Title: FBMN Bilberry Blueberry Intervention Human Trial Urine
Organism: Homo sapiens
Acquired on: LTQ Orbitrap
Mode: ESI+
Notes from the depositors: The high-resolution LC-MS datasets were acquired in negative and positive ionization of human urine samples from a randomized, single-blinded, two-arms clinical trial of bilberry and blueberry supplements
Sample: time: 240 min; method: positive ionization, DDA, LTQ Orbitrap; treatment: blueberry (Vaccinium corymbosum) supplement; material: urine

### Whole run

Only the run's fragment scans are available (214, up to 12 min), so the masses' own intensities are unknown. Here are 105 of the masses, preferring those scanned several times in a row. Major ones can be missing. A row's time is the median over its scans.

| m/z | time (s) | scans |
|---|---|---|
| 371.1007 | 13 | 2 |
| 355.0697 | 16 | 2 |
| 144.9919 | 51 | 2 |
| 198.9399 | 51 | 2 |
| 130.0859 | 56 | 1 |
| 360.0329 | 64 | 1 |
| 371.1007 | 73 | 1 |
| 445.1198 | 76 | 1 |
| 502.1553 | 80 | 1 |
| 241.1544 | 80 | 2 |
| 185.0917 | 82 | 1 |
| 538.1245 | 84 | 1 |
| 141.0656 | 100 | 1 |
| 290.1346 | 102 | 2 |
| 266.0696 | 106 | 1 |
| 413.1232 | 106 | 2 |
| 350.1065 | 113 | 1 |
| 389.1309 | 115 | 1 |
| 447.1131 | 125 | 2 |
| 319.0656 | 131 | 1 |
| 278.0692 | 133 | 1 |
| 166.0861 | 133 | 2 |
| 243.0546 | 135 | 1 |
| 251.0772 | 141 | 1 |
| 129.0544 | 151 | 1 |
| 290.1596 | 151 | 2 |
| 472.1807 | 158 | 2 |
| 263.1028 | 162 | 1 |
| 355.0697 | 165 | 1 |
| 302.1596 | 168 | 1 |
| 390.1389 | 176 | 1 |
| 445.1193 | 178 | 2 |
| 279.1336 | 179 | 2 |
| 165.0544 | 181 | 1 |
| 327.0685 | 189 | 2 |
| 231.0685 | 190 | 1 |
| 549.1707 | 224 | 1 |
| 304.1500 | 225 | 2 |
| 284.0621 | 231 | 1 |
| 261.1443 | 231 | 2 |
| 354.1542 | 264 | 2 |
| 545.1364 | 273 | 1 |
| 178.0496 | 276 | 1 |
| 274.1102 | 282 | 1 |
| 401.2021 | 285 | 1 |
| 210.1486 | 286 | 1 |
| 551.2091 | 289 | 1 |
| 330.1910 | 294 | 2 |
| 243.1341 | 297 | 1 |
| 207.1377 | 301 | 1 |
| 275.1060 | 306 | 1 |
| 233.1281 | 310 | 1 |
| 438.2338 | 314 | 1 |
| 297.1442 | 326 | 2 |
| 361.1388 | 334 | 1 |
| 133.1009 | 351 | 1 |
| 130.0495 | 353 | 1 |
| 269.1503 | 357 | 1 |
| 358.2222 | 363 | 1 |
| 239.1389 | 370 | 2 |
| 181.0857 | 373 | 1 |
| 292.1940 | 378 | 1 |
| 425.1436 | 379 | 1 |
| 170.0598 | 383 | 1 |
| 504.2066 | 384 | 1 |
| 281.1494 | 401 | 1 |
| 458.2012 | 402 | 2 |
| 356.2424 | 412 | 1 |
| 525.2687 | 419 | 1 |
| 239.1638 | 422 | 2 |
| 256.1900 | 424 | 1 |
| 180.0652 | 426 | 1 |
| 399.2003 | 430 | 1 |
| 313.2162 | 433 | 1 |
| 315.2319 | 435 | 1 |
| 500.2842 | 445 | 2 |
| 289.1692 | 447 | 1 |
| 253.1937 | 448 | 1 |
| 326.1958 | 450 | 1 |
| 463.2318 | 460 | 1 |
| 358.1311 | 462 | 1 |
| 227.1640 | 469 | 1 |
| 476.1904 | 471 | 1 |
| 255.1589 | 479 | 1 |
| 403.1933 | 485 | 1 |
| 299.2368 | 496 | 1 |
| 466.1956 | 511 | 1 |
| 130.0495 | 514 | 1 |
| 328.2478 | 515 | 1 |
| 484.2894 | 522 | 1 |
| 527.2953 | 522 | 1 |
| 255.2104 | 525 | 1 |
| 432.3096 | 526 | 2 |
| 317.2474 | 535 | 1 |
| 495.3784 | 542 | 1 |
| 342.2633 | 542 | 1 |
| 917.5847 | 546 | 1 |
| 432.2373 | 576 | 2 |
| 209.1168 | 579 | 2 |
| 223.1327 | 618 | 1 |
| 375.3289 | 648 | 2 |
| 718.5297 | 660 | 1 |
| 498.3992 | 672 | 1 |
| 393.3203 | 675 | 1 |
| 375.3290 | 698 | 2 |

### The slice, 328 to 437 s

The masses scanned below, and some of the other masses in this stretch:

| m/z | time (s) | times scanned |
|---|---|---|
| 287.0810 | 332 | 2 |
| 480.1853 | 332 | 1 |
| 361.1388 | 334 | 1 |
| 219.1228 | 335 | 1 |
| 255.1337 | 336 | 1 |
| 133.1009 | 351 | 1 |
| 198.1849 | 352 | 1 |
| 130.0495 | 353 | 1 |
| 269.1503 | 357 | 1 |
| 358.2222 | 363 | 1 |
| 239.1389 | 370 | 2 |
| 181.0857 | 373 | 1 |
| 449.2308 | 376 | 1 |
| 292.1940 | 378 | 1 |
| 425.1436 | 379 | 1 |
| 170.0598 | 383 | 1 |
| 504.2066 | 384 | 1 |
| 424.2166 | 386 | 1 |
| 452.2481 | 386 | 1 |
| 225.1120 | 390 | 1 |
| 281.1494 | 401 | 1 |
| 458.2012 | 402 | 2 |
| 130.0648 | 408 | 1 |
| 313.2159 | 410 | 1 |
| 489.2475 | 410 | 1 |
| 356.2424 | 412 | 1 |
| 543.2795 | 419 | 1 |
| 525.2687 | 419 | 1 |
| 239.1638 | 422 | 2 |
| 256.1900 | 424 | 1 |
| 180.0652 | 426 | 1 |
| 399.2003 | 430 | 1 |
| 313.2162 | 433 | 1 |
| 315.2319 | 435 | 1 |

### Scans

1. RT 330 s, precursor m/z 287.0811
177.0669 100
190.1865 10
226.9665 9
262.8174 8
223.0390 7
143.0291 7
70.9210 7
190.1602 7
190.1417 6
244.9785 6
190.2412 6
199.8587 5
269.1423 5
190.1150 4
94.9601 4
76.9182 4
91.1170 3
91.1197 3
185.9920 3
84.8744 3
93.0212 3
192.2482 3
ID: [M+H]+ of C9H20O6P2; best candidate, uncertain: CCC1(COP(C)(=O)OC)COP(C)(=O)OC1. A better scan would help confirm this. Confidence 0.58.
Candidates for C9H20O6P2 [M+H]+, with the chance of each: CCC1(COP(C)(=O)OC)COP(C)(=O)OC1, p=58%; other, p=42%
Peaks: 177.0669: C7H14O3P+

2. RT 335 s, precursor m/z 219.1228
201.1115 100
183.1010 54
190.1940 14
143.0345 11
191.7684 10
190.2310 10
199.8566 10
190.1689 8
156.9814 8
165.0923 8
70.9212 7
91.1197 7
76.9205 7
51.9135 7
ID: Tentative composition C10H19O5+. Confidence 0.68.
Candidates for C10H18O5 [M+H]+, with the chance of each: Catathelasmol B, OC1(COCC2(O)CCCO2)CCCO1, p=11%; other, p=89%
Peaks: 183.1010: C10H15O3+; 201.1115: C10H17O4+

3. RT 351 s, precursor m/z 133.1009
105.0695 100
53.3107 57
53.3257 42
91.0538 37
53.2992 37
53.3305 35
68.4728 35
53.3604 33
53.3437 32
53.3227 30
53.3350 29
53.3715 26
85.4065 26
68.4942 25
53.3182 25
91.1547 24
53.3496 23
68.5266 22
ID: Ion formula C10H13+; adduct and structure open. Some main peaks are unassigned, so the spectrum may be mixed.

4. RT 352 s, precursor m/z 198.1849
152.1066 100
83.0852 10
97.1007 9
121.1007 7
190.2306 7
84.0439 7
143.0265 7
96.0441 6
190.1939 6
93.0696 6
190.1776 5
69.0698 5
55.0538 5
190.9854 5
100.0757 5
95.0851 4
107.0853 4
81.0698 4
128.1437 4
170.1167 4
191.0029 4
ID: Ion formula C12H24NO+; adduct and structure open. Some main peaks are unassigned, so the spectrum may be mixed.

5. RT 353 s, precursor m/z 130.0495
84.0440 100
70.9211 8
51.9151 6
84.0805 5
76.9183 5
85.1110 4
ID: Likely formula C5H7NO3 ([M+H]+, ion C5H8NO3+). A better scan would help confirm this. Confidence 0.76.
Candidates for C5H7NO3 [M+H]+, with the chance of each: Pyroglutamic acid, O=C1CCC(C(=O)O)N1, p=10%; other, p=90%
Peaks: 84.0440: C4H6NO+

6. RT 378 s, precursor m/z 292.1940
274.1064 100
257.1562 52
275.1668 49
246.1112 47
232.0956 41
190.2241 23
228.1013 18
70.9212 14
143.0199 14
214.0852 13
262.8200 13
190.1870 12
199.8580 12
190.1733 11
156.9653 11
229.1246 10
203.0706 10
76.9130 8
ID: Tentative composition C14H30NO3S+. A better scan would help confirm this. Some main peaks are unassigned, so the spectrum may be mixed.

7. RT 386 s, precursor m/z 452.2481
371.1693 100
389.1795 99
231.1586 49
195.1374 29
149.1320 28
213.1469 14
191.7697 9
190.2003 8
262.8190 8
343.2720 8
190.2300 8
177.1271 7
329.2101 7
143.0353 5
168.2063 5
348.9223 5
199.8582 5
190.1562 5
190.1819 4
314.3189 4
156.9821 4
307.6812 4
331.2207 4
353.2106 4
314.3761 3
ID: Tentative composition C20H38NO10+. Confidence 0.54.
Peaks: 149.1320: C11H17+; 177.1271: C12H17O+; 195.1374: C12H19O2+; 231.1586: C12H23O4+; 371.1693: C18H27O8+; 389.1795: C18H29O9+

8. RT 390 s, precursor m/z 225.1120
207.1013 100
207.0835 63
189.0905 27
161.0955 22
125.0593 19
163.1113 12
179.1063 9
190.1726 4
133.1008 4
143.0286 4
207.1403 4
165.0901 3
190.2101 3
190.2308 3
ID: Likely formula C12H16O4 ([M+H]+, ion C12H17O4+). Confidence 0.82.
Peaks: 125.0593: C7H9O2+; 161.0955: C11H13O+; 163.1113: C11H15O+; 179.1063: C11H15O2+; 189.0905: C12H13O2+; 207.1013: C12H15O3+

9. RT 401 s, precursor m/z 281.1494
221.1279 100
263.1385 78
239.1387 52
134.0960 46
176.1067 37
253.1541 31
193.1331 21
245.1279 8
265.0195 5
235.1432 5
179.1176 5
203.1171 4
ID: Tentative composition C14H21N2O4+. This spectrum alone may not be enough to confirm it. Confidence 0.64.
Candidates for C14H20N2O4 [M+H]+, with the chance of each: Tyrosyl-Valine, CC(C)C(NC(=O)C(N)Cc1ccc(O)cc1)C(=O)O, p=24%; other, p=76%
Peaks: 134.0960: C9H12N+; 176.1067: C11H14NO+; 179.1176: C10H15N2O+; 193.1331: C11H17N2O+; 221.1279: C12H17N2O2+; 235.1432: C13H19N2O2+; 239.1387: C12H19N2O3+; 245.1279: C14H17N2O2+; 253.1541: C13H21N2O3+; 263.1385: C14H19N2O3+

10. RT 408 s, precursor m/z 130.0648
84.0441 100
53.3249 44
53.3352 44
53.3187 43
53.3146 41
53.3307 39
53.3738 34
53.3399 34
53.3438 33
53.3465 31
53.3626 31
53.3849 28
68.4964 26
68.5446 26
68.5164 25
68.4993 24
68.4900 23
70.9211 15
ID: Tentative composition C9H8N+. May be an in-source fragment. Some main peaks are unassigned, so the spectrum may be mixed.

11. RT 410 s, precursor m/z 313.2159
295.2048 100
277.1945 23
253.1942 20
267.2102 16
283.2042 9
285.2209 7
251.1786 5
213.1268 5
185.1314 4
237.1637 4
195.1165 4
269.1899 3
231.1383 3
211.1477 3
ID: Ion formula C21H29O2+; adduct and structure open. Confidence 1.00.
Peaks: 185.1314: C14H17+; 213.1268: C15H17O+; 251.1786: C19H23+; 253.1942: C19H25+; 267.2102: C20H27+; 277.1945: C21H25+; 283.2042: C20H27O+; 285.2209: C20H29O+; 295.2048: C21H27O+

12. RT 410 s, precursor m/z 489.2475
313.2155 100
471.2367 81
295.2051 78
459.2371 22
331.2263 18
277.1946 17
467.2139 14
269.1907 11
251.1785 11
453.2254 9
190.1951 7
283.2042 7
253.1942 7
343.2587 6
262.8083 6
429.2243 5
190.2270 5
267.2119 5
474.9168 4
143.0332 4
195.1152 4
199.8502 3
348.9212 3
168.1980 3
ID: Ion formula C27H37O8+; adduct and structure open. Confidence 0.95.
Peaks: 251.1785: C19H23+; 253.1942: C19H25+; 277.1946: C21H25+; 283.2042: C20H27O+; 295.2051: C21H27O+; 313.2155: C21H29O2+; 331.2263: C21H31O3+; 453.2254: C27H33O6+; 459.2371: C26H35O7+; 471.2367: C27H35O7+

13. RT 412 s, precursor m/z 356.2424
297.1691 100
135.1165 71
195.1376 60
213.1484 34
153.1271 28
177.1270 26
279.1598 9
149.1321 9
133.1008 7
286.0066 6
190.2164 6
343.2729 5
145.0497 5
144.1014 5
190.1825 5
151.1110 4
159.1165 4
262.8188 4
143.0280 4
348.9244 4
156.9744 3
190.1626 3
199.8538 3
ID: Ion formula C19H34NO5+; adduct and structure open. Confidence 1.00. Likely class: Fatty Acyls.
Peaks: 133.1008: C10H13+; 135.1165: C10H15+; 144.1014: C7H14NO2+; 145.0497: C6H9O4+; 149.1321: C11H17+; 151.1110: C10H15O+; 153.1271: C10H17O+; 159.1165: C12H15+; 177.1270: C12H17O+; 195.1376: C12H19O2+; 213.1484: C12H21O3+; 297.1691: C16H25O5+

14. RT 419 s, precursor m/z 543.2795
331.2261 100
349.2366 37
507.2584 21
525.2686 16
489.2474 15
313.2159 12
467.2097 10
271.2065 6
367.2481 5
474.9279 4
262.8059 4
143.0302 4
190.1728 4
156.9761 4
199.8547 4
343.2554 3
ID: Ion formula C27H43O11+; adduct and structure open. Confidence 0.99.
Candidates for C27H42O11 [M+H]+, with the chance of each: Cortolone-3-glucuronide, CC12CC(OC3OC(C(=O)O)C(O)C(O)C3O)CCC1CCC1C2C(=O)CC2(C)C1CCC2(O)C(O)CO, p=28%; CC12CCC(OC3OC(C(=O)O)C(O)C(O)C3O)CC1CCC1C2C(=O)CC2(C)C1CCC2(O)C(O)CO, p=17%; other, p=55%
Peaks: 313.2159: C21H29O2+; 331.2261: C21H31O3+; 349.2366: C21H33O4+; 367.2481: C21H35O5+; 489.2474: C27H37O8+; 507.2584: C27H39O9+; 525.2686: C27H41O10+

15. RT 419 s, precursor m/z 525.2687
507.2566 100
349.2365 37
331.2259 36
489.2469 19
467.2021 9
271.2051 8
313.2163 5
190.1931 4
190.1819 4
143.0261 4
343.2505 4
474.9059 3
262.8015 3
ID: Tentative composition C27H41O10+. Confidence 0.61.
Peaks: 271.2051: C19H27O+; 313.2163: C21H29O2+; 331.2259: C21H31O3+; 349.2365: C21H33O4+; 489.2469: C27H37O8+; 507.2566: C27H39O9+

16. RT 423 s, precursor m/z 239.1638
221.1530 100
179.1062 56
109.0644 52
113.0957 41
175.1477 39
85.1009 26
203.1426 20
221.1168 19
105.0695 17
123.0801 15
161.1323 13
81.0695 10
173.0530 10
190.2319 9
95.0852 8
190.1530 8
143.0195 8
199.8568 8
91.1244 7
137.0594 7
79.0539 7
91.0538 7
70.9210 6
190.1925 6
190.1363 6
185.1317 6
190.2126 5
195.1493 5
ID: Likely formula C14H22O3 ([M+H]+, ion C14H23O3+). Confidence 0.83.
Peaks: 79.0539: C6H7+; 81.0695: C6H9+; 85.1009: C6H13+; 91.0538: C7H7+; 95.0852: C7H11+; 105.0695: C8H9+; 109.0644: C7H9O+; 113.0957: C7H13O+; 123.0801: C8H11O+; 137.0594: C8H9O2+; 161.1323: C12H17+; 175.1477: C13H19+; 179.1062: C11H15O2+; 185.1317: C14H17+; 203.1426: C14H19O+; 221.1530: C14H21O2+

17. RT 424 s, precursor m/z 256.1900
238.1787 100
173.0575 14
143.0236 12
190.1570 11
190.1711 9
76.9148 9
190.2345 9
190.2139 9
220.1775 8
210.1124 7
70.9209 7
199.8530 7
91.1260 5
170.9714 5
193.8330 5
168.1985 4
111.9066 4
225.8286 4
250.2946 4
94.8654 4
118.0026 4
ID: Tentative composition C14H26NO3+. Confidence 0.55.
Peaks: 238.1787: C14H24NO2+

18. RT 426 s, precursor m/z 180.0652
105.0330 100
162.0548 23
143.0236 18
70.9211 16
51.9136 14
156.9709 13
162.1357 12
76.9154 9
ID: Likely formula C9H9NO3 ([M+H]+, ion C9H10NO3+). A better scan would help confirm this. Confidence 0.91.
Candidates for C9H9NO3 [M+H]+, with the chance of each: Hippuric acid, O=C(O)CNC(=O)c1ccccc1, p=29%; other, p=71%
Peaks: 105.0330: C7H5O+; 162.0548: C9H8NO2+

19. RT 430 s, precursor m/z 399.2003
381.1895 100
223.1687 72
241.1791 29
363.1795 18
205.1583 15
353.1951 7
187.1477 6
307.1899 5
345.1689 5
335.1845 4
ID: Likely formula C20H30O8 ([M+H]+, ion C20H31O8+). Confidence 0.73.
Peaks: 187.1477: C14H19+; 205.1583: C14H21O+; 223.1687: C14H23O2+; 241.1791: C14H25O3+; 307.1899: C18H27O4+; 335.1845: C19H27O5+; 345.1689: C20H25O5+; 353.1951: C19H29O6+; 363.1795: C20H27O6+; 381.1895: C20H29O7+

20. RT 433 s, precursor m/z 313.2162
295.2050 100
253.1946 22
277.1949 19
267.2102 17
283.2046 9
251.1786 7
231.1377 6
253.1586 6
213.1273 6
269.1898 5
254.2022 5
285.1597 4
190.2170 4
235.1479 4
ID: Ion formula C21H29O2+; adduct and structure open. Confidence 1.00.
Peaks: 213.1273: C15H17O+; 231.1377: C15H19O2+; 251.1786: C19H23+; 253.1586: C18H21O+; 253.1946: C19H25+; 267.2102: C20H27+; 269.1898: C19H25O+; 277.1949: C21H25+; 283.2046: C20H27O+; 295.2050: C21H27O+

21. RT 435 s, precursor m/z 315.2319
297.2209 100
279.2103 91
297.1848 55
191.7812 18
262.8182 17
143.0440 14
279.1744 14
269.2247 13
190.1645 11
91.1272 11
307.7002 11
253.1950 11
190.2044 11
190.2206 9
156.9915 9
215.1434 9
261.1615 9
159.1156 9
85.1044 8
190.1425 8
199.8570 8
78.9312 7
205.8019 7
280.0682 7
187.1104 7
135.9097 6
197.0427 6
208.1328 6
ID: Ion formula C21H31O2+; adduct and structure open. Confidence 0.99.
Peaks: 159.1156: C12H15+; 187.1104: C13H15O+; 215.1434: C15H19O+; 253.1950: C19H25+; 269.2247: C20H29+; 279.2103: C21H27+; 297.2209: C21H29O+

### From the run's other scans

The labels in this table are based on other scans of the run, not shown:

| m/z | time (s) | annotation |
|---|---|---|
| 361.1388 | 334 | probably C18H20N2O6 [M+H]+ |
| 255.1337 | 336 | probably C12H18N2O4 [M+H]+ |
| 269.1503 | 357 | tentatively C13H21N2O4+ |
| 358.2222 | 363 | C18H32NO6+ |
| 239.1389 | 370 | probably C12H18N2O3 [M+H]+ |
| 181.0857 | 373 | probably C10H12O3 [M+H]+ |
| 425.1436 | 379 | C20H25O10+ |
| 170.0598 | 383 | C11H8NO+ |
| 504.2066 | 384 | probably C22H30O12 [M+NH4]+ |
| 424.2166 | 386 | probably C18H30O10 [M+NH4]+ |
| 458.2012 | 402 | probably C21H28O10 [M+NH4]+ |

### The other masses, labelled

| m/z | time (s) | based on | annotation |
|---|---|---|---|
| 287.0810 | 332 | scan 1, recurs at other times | tentatively CCC1(COP(C)(=O)OC)COP(C)(=O)OC1, C9H20O6P2 [M+H]+, usually a lab contaminant (perhaps background, or a peak's tail) |
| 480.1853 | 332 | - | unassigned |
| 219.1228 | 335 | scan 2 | tentatively C10H19O5+ |
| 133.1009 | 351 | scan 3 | probably C10H13+ (the spectrum may be mixed) |
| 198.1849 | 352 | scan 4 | probably C12H24NO+ (the spectrum may be mixed) |
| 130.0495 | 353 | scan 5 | probably C5H7NO3 [M+H]+ |
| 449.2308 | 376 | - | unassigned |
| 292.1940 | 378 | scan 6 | tentatively C14H30NO3S+ (the spectrum may be mixed) |
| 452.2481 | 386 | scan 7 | tentatively C20H38NO10+ |
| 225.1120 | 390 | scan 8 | probably C12H16O4 [M+H]+ |
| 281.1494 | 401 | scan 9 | tentatively C14H21N2O4+ |
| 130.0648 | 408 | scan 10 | tentatively C9H8N+ (the spectrum may be mixed) |
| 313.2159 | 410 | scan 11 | C21H29O2+ |
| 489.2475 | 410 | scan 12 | C27H37O8+ |
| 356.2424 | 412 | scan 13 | C19H34NO5+ |
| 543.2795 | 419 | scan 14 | C27H43O11+ |
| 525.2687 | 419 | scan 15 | tentatively C27H41O10+ |
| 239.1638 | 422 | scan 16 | probably C14H22O3 [M+H]+ |
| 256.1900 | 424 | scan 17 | tentatively C14H26NO3+ |
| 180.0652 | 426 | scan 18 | probably C9H9NO3 [M+H]+ |
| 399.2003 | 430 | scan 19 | probably C20H30O8 [M+H]+ |
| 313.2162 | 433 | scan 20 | C21H29O2+ |
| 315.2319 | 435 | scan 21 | C21H31O2+ |